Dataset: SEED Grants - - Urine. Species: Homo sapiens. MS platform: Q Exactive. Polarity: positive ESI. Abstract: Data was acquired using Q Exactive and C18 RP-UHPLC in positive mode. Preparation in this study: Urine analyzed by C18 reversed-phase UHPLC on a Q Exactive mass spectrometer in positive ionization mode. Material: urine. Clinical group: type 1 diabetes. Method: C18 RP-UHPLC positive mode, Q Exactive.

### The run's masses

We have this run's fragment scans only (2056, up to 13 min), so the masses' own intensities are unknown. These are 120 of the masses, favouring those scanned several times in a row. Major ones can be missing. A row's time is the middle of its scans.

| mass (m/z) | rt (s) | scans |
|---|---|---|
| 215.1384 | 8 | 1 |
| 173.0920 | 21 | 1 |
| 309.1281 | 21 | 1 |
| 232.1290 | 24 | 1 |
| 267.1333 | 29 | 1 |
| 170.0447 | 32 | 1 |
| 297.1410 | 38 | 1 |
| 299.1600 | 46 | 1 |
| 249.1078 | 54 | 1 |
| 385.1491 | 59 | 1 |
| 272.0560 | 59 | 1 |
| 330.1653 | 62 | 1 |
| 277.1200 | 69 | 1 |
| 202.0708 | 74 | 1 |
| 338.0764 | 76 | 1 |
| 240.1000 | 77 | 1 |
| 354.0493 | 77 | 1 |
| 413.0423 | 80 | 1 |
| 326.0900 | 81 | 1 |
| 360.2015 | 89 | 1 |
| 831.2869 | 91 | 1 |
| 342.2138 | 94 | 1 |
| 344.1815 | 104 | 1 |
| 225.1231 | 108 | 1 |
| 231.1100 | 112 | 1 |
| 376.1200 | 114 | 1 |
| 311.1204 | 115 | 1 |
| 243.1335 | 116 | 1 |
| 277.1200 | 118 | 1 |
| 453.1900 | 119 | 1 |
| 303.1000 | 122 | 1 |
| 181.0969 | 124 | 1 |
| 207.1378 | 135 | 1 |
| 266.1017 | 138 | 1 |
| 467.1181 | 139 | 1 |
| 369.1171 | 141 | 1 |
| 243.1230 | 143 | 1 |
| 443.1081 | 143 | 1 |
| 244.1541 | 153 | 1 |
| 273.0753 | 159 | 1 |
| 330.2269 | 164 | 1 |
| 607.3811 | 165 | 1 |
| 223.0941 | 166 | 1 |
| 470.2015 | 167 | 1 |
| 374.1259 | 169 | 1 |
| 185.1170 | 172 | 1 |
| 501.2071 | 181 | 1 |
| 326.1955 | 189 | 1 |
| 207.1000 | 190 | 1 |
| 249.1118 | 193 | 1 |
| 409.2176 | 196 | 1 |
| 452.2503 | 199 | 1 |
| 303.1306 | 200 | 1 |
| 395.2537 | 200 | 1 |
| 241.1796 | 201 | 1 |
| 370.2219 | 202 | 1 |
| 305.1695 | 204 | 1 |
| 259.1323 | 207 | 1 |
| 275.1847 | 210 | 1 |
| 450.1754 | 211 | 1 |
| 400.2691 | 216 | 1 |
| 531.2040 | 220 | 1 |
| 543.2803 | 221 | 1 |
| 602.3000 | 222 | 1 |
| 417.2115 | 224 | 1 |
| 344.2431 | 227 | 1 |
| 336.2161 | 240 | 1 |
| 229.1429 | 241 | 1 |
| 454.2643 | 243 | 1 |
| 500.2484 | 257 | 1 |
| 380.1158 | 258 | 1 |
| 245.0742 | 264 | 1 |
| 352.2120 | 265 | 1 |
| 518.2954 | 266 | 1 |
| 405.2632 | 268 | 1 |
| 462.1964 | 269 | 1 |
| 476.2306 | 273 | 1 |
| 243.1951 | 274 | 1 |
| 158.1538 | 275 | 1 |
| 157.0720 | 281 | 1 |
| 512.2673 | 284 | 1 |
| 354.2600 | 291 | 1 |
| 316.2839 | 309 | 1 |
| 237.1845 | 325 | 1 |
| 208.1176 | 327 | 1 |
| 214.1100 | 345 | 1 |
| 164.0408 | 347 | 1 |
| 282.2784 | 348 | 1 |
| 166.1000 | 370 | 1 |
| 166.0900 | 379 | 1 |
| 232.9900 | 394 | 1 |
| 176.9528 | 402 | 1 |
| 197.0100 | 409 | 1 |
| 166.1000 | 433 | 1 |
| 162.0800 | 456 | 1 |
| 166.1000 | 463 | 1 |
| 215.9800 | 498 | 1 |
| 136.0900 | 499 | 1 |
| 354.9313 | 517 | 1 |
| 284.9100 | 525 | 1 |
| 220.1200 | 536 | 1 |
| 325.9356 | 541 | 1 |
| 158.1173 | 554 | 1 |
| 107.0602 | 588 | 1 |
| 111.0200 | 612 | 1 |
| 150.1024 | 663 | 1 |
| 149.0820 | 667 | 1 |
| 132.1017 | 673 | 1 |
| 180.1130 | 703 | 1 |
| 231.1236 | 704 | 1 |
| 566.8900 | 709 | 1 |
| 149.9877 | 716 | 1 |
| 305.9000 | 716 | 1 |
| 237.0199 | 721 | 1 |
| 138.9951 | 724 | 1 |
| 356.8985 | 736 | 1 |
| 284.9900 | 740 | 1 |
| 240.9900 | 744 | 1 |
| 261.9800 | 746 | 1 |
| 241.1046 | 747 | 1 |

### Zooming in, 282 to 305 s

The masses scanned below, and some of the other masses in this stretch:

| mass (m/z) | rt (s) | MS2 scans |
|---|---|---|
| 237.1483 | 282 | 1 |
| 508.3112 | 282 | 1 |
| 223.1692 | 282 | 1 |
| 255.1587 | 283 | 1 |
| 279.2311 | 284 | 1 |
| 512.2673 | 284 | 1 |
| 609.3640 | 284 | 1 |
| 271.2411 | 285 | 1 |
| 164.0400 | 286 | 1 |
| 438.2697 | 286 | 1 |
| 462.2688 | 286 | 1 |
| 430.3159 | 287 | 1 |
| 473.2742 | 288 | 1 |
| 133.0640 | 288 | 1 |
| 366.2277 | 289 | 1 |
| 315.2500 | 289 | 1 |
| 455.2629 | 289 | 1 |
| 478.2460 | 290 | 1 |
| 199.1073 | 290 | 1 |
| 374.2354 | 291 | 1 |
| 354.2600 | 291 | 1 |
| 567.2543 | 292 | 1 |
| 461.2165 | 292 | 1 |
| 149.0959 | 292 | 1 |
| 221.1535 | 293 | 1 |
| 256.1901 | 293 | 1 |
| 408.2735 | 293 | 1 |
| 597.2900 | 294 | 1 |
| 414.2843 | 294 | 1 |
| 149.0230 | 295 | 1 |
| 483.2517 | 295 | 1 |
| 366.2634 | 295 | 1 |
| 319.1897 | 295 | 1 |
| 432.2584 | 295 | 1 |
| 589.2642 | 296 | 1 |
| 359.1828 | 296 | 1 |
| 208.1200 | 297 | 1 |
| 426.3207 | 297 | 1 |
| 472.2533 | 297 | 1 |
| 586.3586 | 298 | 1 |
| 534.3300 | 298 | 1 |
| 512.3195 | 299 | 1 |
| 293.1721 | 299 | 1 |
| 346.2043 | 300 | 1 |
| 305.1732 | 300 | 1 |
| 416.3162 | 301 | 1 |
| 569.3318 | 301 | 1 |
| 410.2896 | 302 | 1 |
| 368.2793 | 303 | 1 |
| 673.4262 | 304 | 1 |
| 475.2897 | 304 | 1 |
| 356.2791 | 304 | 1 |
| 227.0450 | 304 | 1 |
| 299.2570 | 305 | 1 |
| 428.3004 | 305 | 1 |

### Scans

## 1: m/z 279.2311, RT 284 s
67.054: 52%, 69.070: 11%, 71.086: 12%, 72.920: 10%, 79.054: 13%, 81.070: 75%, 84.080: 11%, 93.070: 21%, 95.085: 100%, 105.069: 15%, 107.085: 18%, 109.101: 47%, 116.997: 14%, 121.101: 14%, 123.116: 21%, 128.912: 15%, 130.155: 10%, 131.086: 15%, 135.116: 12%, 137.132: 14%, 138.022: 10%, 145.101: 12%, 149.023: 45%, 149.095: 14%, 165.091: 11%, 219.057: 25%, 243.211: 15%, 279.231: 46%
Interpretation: Mass differences fit 2 H2O to 243.211. By mass alone: 137.132 C10H17+, 135.116 C10H15+, 123.116 C9H15+, 121.101 C9H13+, 109.101 C8H13+, 107.085 C8H11+, 105.069 C8H9+, 95.085 C7H11+, 93.070 C7H9+, 81.070 C6H9+, 79.054 C6H7+, 71.086 C5H11+, 69.070 C5H9+, 67.054 C5H7+. Formula: undetermined. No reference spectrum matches.

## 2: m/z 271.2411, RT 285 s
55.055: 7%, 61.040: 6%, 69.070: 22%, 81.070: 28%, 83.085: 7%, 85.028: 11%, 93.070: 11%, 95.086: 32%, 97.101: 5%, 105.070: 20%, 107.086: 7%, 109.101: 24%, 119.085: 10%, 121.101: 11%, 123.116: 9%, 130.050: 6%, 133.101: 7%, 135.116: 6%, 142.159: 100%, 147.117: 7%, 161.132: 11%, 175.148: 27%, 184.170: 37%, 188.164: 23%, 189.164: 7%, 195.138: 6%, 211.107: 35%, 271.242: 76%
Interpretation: Ion formula probably C20H31+. Another ion of the same compound would help confirm this.

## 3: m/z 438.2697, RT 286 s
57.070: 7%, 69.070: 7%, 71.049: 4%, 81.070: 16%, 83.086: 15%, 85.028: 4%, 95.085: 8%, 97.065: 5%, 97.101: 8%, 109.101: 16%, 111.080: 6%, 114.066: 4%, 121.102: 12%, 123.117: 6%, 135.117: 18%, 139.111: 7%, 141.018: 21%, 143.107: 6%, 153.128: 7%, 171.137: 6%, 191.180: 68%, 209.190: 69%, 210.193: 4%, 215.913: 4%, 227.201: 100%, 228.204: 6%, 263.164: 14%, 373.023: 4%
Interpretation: Likely formula C20H36O9 ([M+NH4]+, ion C20H40NO9+).
Peak formulas, by exact mass: 227.201 C14H27O2+; 209.190 C14H25O+; 191.180 C14H23+; 171.137 C10H19O2+; 153.128 C10H17O+; 143.107 C8H15O2+; 141.018 C6H5O4+; 139.111 C9H15O+; 135.117 C10H15+; 123.117 C9H15+; 121.102 C9H13+; 111.080 C7H11O+; 109.101 C8H13+; 97.101 C7H13+; 97.065 C6H9O+; 95.085 C7H11+; 85.028 C4H5O2+; 83.086 C6H11+; 81.070 C6H9+; 69.070 C5H9+; 57.070 C4H9+

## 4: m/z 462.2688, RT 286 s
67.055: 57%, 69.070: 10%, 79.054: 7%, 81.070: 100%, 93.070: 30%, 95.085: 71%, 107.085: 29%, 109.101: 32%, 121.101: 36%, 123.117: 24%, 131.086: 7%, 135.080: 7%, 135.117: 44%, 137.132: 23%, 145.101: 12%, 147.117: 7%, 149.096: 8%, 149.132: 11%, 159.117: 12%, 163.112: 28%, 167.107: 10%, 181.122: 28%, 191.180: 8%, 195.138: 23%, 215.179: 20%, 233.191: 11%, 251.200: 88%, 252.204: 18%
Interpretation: Likely formula C22H36O9 ([M+NH4]+, ion C22H40NO9+).
Peak formulas, by exact mass: 251.200 C16H27O2+; 233.191 C16H25O+; 215.179 C16H23+; 195.138 C12H19O2+; 191.180 C14H23+; 181.122 C11H17O2+; 167.107 C10H15O2+; 163.112 C11H15O+; 159.117 C12H15+; 149.132 C11H17+; 149.096 C10H13O+; 147.117 C11H15+; 145.101 C11H13+; 137.132 C10H17+; 135.117 C10H15+; 135.080 C9H11O+; 131.086 C10H11+; 123.117 C9H15+; 121.101 C9H13+; 109.101 C8H13+; 107.085 C8H11+; 95.085 C7H11+; 93.070 C7H9+; 81.070 C6H9+; 79.054 C6H7+; 69.070 C5H9+; 67.055 C5H7+

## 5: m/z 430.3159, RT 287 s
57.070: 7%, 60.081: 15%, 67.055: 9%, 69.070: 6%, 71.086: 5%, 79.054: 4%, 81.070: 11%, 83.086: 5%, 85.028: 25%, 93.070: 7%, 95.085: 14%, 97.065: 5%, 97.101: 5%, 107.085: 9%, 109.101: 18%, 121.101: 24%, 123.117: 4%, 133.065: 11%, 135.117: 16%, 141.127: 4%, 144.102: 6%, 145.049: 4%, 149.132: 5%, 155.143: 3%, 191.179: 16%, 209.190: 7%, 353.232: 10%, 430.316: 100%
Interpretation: [M+H]+ of CAR 16:1;O2, C23H43NO6 (rule-based lipid annotation).
Peak formulas, by exact mass: 430.316 C23H44NO6+ precursor; 353.232 C20H33O5+; 209.190 C14H25O+; 191.179 C14H23+; 155.143 C10H19O+; 149.132 C11H17+; 145.049 C6H9O4+; 144.102 C7H14NO2+; 141.127 C9H17O+; 135.117 C10H15+; 133.065 C9H9O+; 123.117 C9H15+; 121.101 C9H13+; 109.101 C8H13+; 107.085 C8H11+; 97.101 C7H13+; 97.065 C6H9O+; 95.085 C7H11+; 93.070 C7H9+; 85.028 C4H5O2+; 83.086 C6H11+; 81.070 C6H9+; 79.054 C6H7+; 71.086 C5H11+; 69.070 C5H9+; 67.055 C5H7+; 60.081 C3H10N+; 57.070 C4H9+

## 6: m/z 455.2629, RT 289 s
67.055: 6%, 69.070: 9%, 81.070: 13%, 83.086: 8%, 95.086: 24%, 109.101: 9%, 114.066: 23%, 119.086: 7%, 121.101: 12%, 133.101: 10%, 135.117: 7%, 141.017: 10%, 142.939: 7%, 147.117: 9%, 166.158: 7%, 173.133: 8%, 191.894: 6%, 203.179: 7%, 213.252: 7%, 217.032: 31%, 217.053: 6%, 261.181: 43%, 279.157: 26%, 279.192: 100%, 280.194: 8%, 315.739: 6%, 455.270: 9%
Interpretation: Ion formula C24H39O8+; adduct and structure open. This scan alone may not settle the call. Much of the strong signal is not assigned to this ion.

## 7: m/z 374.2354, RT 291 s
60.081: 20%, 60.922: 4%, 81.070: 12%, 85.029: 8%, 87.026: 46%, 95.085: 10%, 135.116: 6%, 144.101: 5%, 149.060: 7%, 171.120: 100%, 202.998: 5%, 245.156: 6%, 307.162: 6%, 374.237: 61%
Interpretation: Tentative formulas, best first: C19H36NO4S+, score 0.89. The first would be C19H35NO4S as [M+H]+. If C19H36NO4S+: peaks explained: 245.156 C13H25O2S+, 171.120 C10H19S+, 149.060 C9H9O2+, 144.101 C7H14NO2+, 135.116 C10H15+, 95.085 C7H11+, 87.026 C4H7S+, 85.029 C4H5O2+, 81.070 C6H9+, 60.081 C3H10N+. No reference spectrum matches.

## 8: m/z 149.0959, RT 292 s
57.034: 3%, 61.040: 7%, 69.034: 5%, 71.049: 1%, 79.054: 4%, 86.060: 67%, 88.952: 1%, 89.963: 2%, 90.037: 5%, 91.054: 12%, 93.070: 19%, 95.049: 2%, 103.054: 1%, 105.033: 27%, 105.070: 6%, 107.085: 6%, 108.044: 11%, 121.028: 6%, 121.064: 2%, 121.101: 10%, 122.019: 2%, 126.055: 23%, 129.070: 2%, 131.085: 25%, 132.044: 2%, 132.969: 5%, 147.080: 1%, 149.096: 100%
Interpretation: Ion formula C10H13O+; adduct and structure open.

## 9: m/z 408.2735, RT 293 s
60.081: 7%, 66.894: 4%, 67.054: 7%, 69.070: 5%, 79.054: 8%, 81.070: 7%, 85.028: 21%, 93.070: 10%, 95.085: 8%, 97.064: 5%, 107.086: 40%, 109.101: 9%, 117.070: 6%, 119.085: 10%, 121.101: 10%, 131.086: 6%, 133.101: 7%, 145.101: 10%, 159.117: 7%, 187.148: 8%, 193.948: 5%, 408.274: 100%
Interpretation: Fragments are those of a acylcarnitine. Mass fits CAR 16:4;O, C23H37NO5, as [M+H]+. The places of the oxygens and of any double bond are not determined.
Peak formulas, by exact mass: 408.274 C23H38NO5+ precursor; 187.148 C14H19+; 159.117 C12H15+; 145.101 C11H13+; 133.101 C10H13+; 131.086 C10H11+; 121.101 C9H13+; 119.085 C9H11+; 117.070 C9H9+; 109.101 C8H13+; 107.086 C8H11+; 97.064 C6H9O+; 95.085 C7H11+; 93.070 C7H9+; 85.028 C4H5O2+; 81.070 C6H9+; 79.054 C6H7+; 69.070 C5H9+; 67.054 C5H7+; 60.081 C3H10N+

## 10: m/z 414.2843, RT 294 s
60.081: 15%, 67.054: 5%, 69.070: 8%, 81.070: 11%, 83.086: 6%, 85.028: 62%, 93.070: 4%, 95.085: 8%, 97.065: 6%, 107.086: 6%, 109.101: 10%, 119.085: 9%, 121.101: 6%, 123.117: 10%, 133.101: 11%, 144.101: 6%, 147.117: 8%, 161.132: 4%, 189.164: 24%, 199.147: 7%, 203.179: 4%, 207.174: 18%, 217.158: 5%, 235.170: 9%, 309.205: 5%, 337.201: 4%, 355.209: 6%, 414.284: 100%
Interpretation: Fragments are those of a acylcarnitine. Mass fits CAR 15:2;O2, C22H39NO6, as [M+H]+.
Peak formulas, by exact mass: 414.284 C22H40NO6+ precursor; 337.201 C19H29O5+; 309.205 C18H29O4+; 235.170 C15H23O2+; 217.158 C15H21O+; 207.174 C14H23O+; 203.179 C15H23+; 199.147 C15H19+; 189.164 C14H21+; 161.132 C12H17+; 147.117 C11H15+; 144.101 C7H14NO2+; 133.101 C10H13+; 123.117 C9H15+; 121.101 C9H13+; 119.085 C9H11+; 109.101 C8H13+; 107.086 C8H11+; 97.065 C6H9O+; 95.085 C7H11+; 93.070 C7H9+; 85.028 C4H5O2+; 83.086 C6H11+; 81.070 C6H9+; 69.070 C5H9+; 67.054 C5H7+; 60.081 C3H10N+

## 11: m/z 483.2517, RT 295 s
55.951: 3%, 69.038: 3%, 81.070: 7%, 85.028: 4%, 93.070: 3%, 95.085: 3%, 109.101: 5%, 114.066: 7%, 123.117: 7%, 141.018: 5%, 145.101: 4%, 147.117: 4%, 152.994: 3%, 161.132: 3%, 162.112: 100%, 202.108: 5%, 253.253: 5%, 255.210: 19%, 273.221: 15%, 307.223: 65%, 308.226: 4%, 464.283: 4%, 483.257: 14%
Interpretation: By mass alone: 162.112 C7H16NO3+, 123.117 C9H15+, 114.066 C4H8N3O+, 81.070 C6H9+. Tentative formulas, best first: C24H39N2O6S+, score 0.25. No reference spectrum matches.

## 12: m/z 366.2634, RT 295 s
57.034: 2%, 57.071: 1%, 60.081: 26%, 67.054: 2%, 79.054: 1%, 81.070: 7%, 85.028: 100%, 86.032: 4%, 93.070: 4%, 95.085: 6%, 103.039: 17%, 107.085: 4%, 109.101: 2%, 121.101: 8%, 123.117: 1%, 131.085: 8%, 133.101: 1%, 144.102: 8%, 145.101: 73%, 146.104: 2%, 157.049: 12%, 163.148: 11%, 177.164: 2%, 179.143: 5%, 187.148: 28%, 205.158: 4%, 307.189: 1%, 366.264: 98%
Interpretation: Level 3: CAR 14:3 | C21H35NO4 | [M+H]+.
Peak formulas, by exact mass: 366.264 C21H36NO4+ precursor; 205.158 C14H21O+; 187.148 C14H19+; 179.143 C12H19O+; 163.148 C12H19+; 157.049 C7H9O4+; 145.101 C11H13+; 144.102 C7H14NO2+; 131.085 C10H11+; 121.101 C9H13+; 107.085 C8H11+; 103.039 C4H7O3+; 95.085 C7H11+; 85.028 C4H5O2+; 81.070 C6H9+; 60.081 C3H10N+

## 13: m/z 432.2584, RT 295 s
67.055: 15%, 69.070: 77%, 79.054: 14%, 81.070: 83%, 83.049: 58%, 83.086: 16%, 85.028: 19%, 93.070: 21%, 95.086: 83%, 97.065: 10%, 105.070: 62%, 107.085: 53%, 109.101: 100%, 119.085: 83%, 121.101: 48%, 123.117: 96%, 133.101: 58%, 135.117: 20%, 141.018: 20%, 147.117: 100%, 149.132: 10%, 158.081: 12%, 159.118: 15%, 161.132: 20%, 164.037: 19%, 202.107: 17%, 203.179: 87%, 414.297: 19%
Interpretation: Likely formula C21H34O8 ([M+NH4]+, ion C21H38NO8+).
Peak formulas, by exact mass: 203.179 C15H23+; 202.107 C9H16NO4+; 161.132 C12H17+; 158.081 C7H12NO3+; 149.132 C11H17+; 147.117 C11H15+; 141.018 C6H5O4+; 135.117 C10H15+; 133.101 C10H13+; 123.117 C9H15+; 121.101 C9H13+; 119.085 C9H11+; 109.101 C8H13+; 107.085 C8H11+; 105.070 C8H9+; 97.065 C6H9O+; 95.086 C7H11+; 93.070 C7H9+; 85.028 C4H5O2+; 83.086 C6H11+; 83.049 C5H7O+; 81.070 C6H9+; 79.054 C6H7+; 69.070 C5H9+; 67.055 C5H7+

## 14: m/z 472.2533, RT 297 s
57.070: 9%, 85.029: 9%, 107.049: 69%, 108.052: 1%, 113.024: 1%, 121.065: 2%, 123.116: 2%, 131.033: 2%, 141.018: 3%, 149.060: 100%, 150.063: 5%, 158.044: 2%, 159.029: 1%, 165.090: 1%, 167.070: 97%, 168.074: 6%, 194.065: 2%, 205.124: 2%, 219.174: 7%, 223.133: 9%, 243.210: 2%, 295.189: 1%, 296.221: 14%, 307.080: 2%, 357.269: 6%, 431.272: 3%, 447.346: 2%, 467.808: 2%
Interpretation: Likely formula C23H34O9 ([M+NH4]+, ion C23H38NO9+).
Peak formulas, by exact mass: 296.221 C17H30NO3+; 223.133 C13H19O3+; 219.174 C15H23O+; 167.070 C9H11O3+; 149.060 C9H9O2+; 107.049 C7H7O+; 85.029 C4H5O2+; 57.070 C4H9+
Chance of each structure for C23H34O9 [M+NH4]+: 0.19 CC(C)(C)c1cc(CCC(=O)OC2OC(C(=O)O)C(O)C(O)C2O)cc(C(C)(C)C)c1O (in silico); 0.81 something else

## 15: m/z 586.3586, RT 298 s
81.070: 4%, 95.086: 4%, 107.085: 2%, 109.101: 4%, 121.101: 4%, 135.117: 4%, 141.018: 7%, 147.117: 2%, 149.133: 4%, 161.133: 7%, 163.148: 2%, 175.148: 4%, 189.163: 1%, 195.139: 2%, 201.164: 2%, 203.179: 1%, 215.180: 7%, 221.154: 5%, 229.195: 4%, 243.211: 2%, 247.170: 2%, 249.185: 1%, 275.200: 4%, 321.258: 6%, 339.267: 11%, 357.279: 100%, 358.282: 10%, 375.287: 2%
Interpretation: Likely formula C30H48O10 ([M+NH4]+, ion C30H52NO10+). Likely class: Steroids and steroid derivatives.
Peak formulas, by exact mass: 357.279 C24H37O2+; 321.258 C24H33+; 221.154 C14H21O2+; 215.180 C16H23+; 175.148 C13H19+; 161.133 C12H17+; 149.133 C11H17+; 141.018 C6H5O4+; 135.117 C10H15+; 121.101 C9H13+; 95.086 C7H11+
Chance of each structure for C30H48O10 [M+NH4]+: 0.14 CC(CCC(=O)O)C1CCC2C3C(O)CC4CC(OC5OC(C(=O)O)C(O)C(O)C5O)CCC4(C)C3CCC12C; 0.11 chenodeoxycholoyl-24-O-(beta-glucuronate), CC(CCC(=O)OC1OC(C(=O)O)C(O)C(O)C1O)C1CCC2C3C(O)CC4CC(O)CCC4(C)C3CCC12C; 0.06 hyodeoxycholate 6-O-(beta-glucuronate), CC(CCC(=O)O)C1CCC2C3CC(OC4OC(C(=O)O)C(O)C(O)C4O)C4CC(O)CCC4(C)C3CCC12C; 0.05 deoxycholic acid 3-glucuronide, CC(CCC(=O)O)C1CCC2C3CCC4CC(OC5OC(C(=O)O)C(O)C(O)C5O)CCC4(C)C3CC(O)C12C; 0.64 something else

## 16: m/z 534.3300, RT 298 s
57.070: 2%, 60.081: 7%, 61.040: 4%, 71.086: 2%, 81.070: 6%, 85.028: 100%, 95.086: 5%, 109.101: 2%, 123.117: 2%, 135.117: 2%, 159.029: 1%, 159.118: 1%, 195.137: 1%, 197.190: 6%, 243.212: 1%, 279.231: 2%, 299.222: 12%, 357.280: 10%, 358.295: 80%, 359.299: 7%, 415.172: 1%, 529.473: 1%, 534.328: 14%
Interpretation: By mass alone: 85.028 C4H5O2+, 81.070 C6H9+, 60.081 C3H10N+. Possible markers: 85.028 (the acylcarnitine marker). Formula: undetermined. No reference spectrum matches.

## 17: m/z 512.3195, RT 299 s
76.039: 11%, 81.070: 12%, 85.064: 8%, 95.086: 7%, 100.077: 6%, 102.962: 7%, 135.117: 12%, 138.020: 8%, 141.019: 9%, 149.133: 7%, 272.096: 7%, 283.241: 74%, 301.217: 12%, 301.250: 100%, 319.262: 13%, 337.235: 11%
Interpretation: Likely formula C27H42O8 ([M+NH4]+, ion C27H46NO8+). Likely class: Steroids and steroid derivatives. This scan alone may not settle the call.
Peak formulas, by exact mass: 319.262 C21H35O2+; 301.217 C20H29O2+; 283.241 C21H31+; 149.133 C11H17+; 141.019 C6H5O4+; 135.117 C10H15+; 95.086 C7H11+; 85.064 C5H9O+; 81.070 C6H9+
Chance of each structure for C27H42O8 [M+NH4]+: 0.15 CC(=O)C1CCC2C3CCC4CC(OC5OC(C(=O)O)C(O)C(O)C5O)CCC4(C)C3CCC12C (in silico); 0.85 something else

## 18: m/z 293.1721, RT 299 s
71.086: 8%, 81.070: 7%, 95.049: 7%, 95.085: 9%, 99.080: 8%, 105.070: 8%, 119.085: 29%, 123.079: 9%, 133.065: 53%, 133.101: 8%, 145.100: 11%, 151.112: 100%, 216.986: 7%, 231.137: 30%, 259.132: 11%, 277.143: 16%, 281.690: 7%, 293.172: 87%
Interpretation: Likely formula C15H26O4 ([M+Na]+, ion C15H26NaO4+). Another ion of the same compound would help confirm this.
Peak formulas, by exact mass: 293.172 C15H26NaO4+ precursor; 151.112 C10H15O+; 145.100 C11H13+; 133.101 C10H13+; 133.065 C9H9O+; 119.085 C9H11+; 105.070 C8H9+; 99.080 C6H11O+; 95.085 C7H11+; 95.049 C6H7O+; 81.070 C6H9+; 71.086 C5H11+

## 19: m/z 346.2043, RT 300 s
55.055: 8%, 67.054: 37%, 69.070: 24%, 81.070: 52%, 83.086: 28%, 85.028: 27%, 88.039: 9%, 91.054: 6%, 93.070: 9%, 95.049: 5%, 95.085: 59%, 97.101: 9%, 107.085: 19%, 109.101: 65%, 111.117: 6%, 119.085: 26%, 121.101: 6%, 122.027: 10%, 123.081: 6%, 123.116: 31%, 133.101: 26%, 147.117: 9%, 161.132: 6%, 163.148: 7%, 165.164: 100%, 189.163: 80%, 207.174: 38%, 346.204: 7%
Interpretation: Ion formula C17H32NO4S+; adduct and structure open.
Peak formulas, by exact mass: 346.204 C17H32NO4S+ precursor; 207.174 C14H23O+; 189.163 C14H21+; 165.164 C12H21+; 163.148 C12H19+; 161.132 C12H17+; 147.117 C11H15+; 133.101 C10H13+; 123.116 C9H15+; 123.081 C8H11O+; 122.027 C3H8NO2S+; 121.101 C9H13+; 119.085 C9H11+; 111.117 C8H15+; 109.101 C8H13+; 107.085 C8H11+; 97.101 C7H13+; 95.085 C7H11+; 95.049 C6H7O+; 93.070 C7H9+; 91.054 C7H7+; 88.039 C3H6NO2+; 85.028 C4H5O2+; 83.086 C6H11+; 81.070 C6H9+; 69.070 C5H9+; 67.054 C5H7+; 55.055 C4H7+

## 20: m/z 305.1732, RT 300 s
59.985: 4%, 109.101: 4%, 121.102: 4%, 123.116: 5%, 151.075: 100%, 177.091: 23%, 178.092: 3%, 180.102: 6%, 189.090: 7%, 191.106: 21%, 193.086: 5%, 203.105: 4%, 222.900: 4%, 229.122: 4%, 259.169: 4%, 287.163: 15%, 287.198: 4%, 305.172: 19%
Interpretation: Ion formula C18H25O4+; adduct and structure open.
Peak formulas, by exact mass: 305.172 C18H25O4+ precursor; 287.163 C18H23O3+ (loss of H2O); 259.169 C17H23O2+ (loss of CH2O2); 193.086 C11H13O3+; 191.106 C12H15O2+; 189.090 C12H13O2+; 177.091 C11H13O2+; 151.075 C9H11O2+; 123.116 C9H15+; 109.101 C8H13+

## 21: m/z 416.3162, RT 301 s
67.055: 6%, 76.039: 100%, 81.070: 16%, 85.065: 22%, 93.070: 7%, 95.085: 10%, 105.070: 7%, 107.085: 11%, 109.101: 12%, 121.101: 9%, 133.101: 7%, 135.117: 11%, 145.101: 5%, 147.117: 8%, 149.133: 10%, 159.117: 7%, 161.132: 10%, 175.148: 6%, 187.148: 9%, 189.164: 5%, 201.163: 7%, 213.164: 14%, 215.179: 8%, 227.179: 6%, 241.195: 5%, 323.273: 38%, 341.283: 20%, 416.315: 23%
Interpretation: Ion formula C26H42NO3+; adduct and structure open. Likely class: Steroids and steroid derivatives.
Peak formulas, by exact mass: 416.315 C26H42NO3+ precursor; 341.283 C24H37O+ (loss of C2H5NO2); 323.273 C24H35+ (loss of C2H7NO3); 241.195 C18H25+; 227.179 C17H23+; 215.179 C16H23+; 213.164 C16H21+; 201.163 C15H21+; 189.164 C14H21+; 187.148 C14H19+; 175.148 C13H19+; 161.132 C12H17+; 159.117 C12H15+; 149.133 C11H17+; 147.117 C11H15+; 145.101 C11H13+; 135.117 C10H15+; 133.101 C10H13+; 121.101 C9H13+; 109.101 C8H13+; 107.085 C8H11+; 105.070 C8H9+; 95.085 C7H11+; 93.070 C7H9+; 85.065 C5H9O+; 81.070 C6H9+; 76.039 C2H6NO2+; 67.055 C5H7+

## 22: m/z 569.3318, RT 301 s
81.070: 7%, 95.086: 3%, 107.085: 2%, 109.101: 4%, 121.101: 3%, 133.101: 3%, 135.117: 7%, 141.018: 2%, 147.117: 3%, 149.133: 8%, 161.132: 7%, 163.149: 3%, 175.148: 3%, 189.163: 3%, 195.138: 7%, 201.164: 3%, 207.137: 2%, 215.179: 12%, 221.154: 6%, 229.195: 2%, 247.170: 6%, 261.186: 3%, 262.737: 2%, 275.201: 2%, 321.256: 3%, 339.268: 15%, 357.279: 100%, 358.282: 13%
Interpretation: Elutes with scan 15, and together they fit one molecule, C30H48O10, as [M+NH4]+ there and [M+H]+ here. Likely CC(CCC(=O)O)C1CCC2C3C(O)CC4CC(OC5OC(C(=O)O)C(O)C(O)C5O)CCC4(C)C3CCC12C or a close isomer (C30H48O10, [M+H]+). Likely class: Steroids and steroid derivatives.
Peak formulas, by exact mass: 357.279 C24H37O2+; 339.268 C24H35O+; 247.170 C16H23O2+; 221.154 C14H21O2+; 215.179 C16H23+; 195.138 C12H19O2+; 161.132 C12H17+; 149.133 C11H17+; 135.117 C10H15+; 81.070 C6H9+

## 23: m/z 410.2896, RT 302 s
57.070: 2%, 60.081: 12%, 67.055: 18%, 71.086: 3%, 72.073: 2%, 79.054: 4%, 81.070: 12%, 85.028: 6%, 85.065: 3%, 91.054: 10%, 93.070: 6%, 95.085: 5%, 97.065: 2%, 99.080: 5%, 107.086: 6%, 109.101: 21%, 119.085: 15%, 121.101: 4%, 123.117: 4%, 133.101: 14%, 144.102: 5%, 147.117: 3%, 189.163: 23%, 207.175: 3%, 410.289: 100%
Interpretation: Ion formula C23H40NO5+; adduct and structure open.
Peak formulas, by exact mass: 410.289 C23H40NO5+ precursor; 207.175 C14H23O+; 189.163 C14H21+; 147.117 C11H15+; 144.102 C7H14NO2+; 133.101 C10H13+; 123.117 C9H15+; 121.101 C9H13+; 119.085 C9H11+; 109.101 C8H13+; 107.086 C8H11+; 99.080 C6H11O+; 97.065 C6H9O+; 95.085 C7H11+; 93.070 C7H9+; 91.054 C7H7+; 85.065 C5H9O+; 85.028 C4H5O2+; 81.070 C6H9+; 79.054 C6H7+; 71.086 C5H11+; 67.055 C5H7+; 60.081 C3H10N+; 57.070 C4H9+

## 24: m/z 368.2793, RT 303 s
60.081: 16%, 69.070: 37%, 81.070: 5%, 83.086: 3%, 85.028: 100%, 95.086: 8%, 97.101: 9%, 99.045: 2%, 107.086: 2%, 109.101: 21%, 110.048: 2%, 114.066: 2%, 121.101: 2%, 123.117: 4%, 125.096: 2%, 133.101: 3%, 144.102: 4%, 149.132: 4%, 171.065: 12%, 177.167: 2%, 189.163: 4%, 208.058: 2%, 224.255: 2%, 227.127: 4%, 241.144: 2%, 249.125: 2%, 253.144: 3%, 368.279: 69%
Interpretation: Ion formula C21H38NO4+; adduct and structure open. Likely class: Fatty Acyls.
Peak formulas, by exact mass: 368.279 C21H38NO4+ precursor; 189.163 C14H21+; 171.065 C8H11O4+; 123.117 C9H15+; 109.101 C8H13+; 97.101 C7H13+; 95.086 C7H11+; 85.028 C4H5O2+; 81.070 C6H9+; 69.070 C5H9+; 60.081 C3H10N+

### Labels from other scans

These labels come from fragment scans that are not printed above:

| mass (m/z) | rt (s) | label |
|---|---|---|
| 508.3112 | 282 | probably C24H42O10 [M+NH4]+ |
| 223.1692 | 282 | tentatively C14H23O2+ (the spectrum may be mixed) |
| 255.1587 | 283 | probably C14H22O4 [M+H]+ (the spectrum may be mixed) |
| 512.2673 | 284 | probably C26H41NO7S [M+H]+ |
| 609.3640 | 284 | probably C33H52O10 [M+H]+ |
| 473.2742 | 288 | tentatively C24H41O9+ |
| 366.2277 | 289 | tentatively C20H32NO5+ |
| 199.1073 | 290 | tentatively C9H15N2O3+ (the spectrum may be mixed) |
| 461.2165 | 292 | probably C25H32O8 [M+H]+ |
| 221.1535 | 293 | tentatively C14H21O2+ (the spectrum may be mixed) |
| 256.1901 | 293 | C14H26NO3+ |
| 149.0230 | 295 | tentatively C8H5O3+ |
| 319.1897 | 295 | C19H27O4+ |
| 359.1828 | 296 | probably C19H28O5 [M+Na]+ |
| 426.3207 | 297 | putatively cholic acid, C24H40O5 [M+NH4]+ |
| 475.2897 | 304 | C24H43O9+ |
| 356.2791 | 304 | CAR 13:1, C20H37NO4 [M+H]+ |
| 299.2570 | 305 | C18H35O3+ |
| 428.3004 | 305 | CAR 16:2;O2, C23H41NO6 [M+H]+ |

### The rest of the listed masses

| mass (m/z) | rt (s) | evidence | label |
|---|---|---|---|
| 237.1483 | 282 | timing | probably [M+H-H2O]+ of the molecule that gives 255.1587 (C14H22O4) |
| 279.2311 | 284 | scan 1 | not assigned |
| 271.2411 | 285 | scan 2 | tentatively C20H31+ |
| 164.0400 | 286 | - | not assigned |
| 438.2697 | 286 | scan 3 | probably C20H36O9 [M+NH4]+ |
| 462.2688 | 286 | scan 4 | probably C22H36O9 [M+NH4]+ |
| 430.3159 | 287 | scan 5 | CAR 16:1;O2, C23H43NO6 [M+H]+ |
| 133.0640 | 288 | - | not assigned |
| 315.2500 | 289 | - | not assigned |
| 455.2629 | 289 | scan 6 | probably C24H39O8+ (the spectrum may be mixed) |
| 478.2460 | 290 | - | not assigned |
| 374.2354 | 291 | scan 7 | not assigned |
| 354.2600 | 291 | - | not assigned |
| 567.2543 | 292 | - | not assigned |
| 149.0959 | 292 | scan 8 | probably C10H13O+ |
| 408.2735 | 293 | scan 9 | CAR 16:4;O, C23H37NO5 [M+H]+ |
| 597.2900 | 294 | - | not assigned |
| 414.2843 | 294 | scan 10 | CAR 15:2;O2, C22H39NO6 [M+H]+ |
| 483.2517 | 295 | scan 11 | not assigned |
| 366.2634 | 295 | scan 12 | CAR 14:3, C21H35NO4 [M+H]+ |
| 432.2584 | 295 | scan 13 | probably C21H34O8 [M+NH4]+ |
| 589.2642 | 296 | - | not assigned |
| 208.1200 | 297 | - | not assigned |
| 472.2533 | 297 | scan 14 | probably C23H34O9 [M+NH4]+ |
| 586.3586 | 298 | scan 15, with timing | probably [M+NH4]+ of the molecule that gives 569.3318 (C30H48O10) |
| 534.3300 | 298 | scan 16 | not assigned |
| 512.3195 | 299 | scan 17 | probably C27H42O8 [M+NH4]+ |
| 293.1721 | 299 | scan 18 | probably C15H26O4 [M+Na]+ |
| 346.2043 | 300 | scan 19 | C17H32NO4S+ |
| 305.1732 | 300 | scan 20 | C18H25O4+ |
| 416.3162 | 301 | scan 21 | C26H42NO3+ |
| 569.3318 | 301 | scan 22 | likely CC(CCC(=O)O)C1CCC2C3C(O)CC4CC(OC5OC(C(=O)O)C(O)C(O)C5O)CCC4(C)C3CCC12C or an isomer, C30H48O10 [M+H]+ |
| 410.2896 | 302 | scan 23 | C23H40NO5+ |
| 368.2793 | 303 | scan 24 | C21H38NO4+ |
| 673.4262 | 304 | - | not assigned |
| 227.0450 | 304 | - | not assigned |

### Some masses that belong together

- At 283 s, 2 masses probably come from one molecule, C14H22O4: 255.1587 [M+H]+ and 237.1483 [M+H-H2O]+.
- At 301 s, 2 masses probably come from one molecule, likely CC(CCC(=O)O)C1CCC2C3C(O)CC4CC(OC5OC(C(=O)O)C(O)C(O)C5O)CCC4(C)C3CCC12C or an isomer (C30H48O10): 569.3318 [M+H]+ and 586.3586 [M+NH4]+.